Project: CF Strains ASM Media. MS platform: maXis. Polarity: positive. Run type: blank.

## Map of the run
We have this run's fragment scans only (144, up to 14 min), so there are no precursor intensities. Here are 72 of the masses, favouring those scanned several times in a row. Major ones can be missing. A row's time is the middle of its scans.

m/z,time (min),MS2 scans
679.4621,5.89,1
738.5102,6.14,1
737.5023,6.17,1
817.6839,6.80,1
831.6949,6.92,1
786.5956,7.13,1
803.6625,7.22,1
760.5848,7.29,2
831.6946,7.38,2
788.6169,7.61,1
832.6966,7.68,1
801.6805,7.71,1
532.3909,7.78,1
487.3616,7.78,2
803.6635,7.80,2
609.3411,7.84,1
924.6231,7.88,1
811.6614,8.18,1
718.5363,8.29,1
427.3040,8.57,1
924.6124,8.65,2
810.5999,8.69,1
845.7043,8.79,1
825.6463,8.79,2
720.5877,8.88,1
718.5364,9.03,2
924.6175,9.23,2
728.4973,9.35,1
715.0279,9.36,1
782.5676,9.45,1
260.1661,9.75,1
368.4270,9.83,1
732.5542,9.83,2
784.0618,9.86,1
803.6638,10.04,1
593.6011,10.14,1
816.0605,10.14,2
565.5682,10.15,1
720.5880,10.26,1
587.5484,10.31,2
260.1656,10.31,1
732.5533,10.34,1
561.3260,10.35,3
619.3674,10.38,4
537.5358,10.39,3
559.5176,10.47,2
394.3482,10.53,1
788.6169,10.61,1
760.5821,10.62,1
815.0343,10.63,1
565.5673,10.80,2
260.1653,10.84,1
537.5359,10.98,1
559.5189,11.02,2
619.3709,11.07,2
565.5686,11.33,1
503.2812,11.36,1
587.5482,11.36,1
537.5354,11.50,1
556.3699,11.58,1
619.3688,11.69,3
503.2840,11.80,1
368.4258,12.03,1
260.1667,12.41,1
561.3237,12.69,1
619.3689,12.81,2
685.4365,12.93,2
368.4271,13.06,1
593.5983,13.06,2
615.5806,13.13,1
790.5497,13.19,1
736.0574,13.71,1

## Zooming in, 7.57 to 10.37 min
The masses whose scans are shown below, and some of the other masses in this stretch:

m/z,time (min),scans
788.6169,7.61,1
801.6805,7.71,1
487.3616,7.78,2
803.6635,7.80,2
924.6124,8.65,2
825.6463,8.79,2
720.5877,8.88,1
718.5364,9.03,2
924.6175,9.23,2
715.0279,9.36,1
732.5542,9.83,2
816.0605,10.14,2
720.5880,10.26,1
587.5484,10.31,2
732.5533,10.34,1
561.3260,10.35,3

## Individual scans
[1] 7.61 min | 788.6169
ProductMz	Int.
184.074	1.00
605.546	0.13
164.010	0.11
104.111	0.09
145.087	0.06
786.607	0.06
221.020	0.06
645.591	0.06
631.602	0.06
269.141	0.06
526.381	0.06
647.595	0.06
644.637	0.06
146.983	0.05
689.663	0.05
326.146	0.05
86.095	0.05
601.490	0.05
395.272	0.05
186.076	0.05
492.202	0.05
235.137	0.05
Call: Composition C44H87NO8P+; not identified further. (p = 0.96). Likely class: Glycerophospholipids.
Assigned peaks: 647.595 = C42H79O4+ (C2H8NO4P lost) | 645.591 = C39H82O4P+ (C5H5NO4 lost) | 644.637 = C43H82NO2+ (CH5O6P lost) | 631.602 = C42H79O3+ (C2H8NO5P lost) | 221.020 = C7H10O6P+ | 186.076 = C8H12NO4+ | 164.010 = C4H7NO4P+ | 145.087 = C7H13O3+

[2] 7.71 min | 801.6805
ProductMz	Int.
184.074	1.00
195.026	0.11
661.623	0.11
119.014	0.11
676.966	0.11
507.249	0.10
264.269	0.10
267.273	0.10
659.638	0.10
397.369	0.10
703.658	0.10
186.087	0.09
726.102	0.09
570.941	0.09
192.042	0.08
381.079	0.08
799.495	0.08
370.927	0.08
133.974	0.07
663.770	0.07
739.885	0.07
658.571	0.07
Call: [M+H]+ of SM 41:1;O2, C46H93N2O6P (rule-based lipid annotation).
Assigned peaks: 264.269 = C18H34N+ | 192.042 = C6H11NO4P+ | 184.074 = C5H15NO4P+

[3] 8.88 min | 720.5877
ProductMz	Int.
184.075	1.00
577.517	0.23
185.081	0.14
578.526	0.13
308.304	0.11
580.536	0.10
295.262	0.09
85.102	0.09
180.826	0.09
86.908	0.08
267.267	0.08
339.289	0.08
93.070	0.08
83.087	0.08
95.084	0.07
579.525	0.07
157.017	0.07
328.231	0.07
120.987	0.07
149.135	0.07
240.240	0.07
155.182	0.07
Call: Lipid: PC O-32:0 (C40H82NO7P, [M+H]+). Only the total of carbons and double bonds is known.
Assigned peaks: 578.526 = C33H73NO4P+ (C7H10O3 lost) | 577.517 = C37H69O4+ | 339.289 = C21H39O3+ | 295.262 = C19H35O2+ | 267.267 = C18H35O+ | 184.075 = C12H10NO+ | 95.084 = C7H11+ | 93.070 = C7H9+ | 85.102 = C6H13+

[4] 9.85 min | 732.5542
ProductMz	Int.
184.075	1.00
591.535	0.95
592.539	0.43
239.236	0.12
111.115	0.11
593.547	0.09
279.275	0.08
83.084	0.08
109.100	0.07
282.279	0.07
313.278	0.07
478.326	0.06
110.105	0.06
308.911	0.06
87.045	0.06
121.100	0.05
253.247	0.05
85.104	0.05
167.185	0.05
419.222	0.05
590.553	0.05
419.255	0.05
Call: Composition C40H79NO8P+; not identified further. (p = 0.99). Likely class: Glycerophospholipids.
Assigned peaks: 591.535 = C38H71O4+ (C2H8NO4P lost) | 590.553 = C38H72NO3+ (C2H7O5P lost) | 478.326 = C24H49NO6P+ | 419.255 = C21H40O6P+ | 419.222 = C20H36O7P+ | 282.279 = C18H36NO+ | 239.236 = C16H31O+ | 184.075 = C12H10NO+ | 121.100 = C9H13+ | 109.100 = C8H13+ | 87.045 = C4H7O2+

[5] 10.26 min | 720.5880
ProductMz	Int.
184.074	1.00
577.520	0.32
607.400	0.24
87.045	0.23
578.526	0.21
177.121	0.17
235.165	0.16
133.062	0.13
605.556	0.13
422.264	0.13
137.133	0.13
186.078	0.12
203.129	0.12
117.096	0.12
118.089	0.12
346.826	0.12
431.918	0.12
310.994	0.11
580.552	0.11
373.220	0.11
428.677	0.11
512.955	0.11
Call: ether phosphatidylcholine; PC O-32:0; C40H82NO7P; [M+H]+.
Assigned peaks: 605.556 = C39H73O4+ | 578.526 = C33H73NO4P+ (C7H10O3 lost) | 577.520 = C37H69O4+ | 422.264 = C20H41NO6P+ | 203.129 = C10H19O4+ | 184.074 = C5H15NO4P+ | 137.133 = C10H17+ | 87.045 = C4H7O2+

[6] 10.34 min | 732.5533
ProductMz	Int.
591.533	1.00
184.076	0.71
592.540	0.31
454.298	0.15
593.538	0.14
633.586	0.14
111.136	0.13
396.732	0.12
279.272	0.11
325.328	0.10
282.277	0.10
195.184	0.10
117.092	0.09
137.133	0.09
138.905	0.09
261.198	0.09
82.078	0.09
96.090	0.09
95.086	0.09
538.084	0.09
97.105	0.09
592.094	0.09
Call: Composition C40H79NO8P+; not identified further. (p = 0.99). Likely class: Glycerophospholipids.
Assigned peaks: 592.540 = C34H75NO4P+ (C6H4O4 lost) | 591.533 = C38H71O4+ (C2H8NO4P lost) | 282.277 = C18H36NO+ | 184.076 = C12H10NO+ | 137.133 = C10H17+ | 117.092 = C6H13O2+ | 95.086 = C7H11+

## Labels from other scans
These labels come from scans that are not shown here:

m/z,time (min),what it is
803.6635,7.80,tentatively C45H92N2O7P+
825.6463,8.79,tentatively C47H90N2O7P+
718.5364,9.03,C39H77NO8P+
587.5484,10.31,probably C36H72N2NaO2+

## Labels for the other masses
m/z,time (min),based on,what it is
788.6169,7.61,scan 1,C44H87NO8P+
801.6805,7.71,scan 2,"SM 41:1;O2, C46H93N2O6P [M+H]+"
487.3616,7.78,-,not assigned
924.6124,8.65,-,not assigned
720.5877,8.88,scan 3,"PC O-32:0, C40H82NO7P [M+H]+"
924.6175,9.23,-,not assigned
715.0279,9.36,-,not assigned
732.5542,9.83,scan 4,C40H79NO8P+
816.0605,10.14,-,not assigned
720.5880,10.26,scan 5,"PC O-32:0, C40H82NO7P [M+H]+"
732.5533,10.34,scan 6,C40H79NO8P+
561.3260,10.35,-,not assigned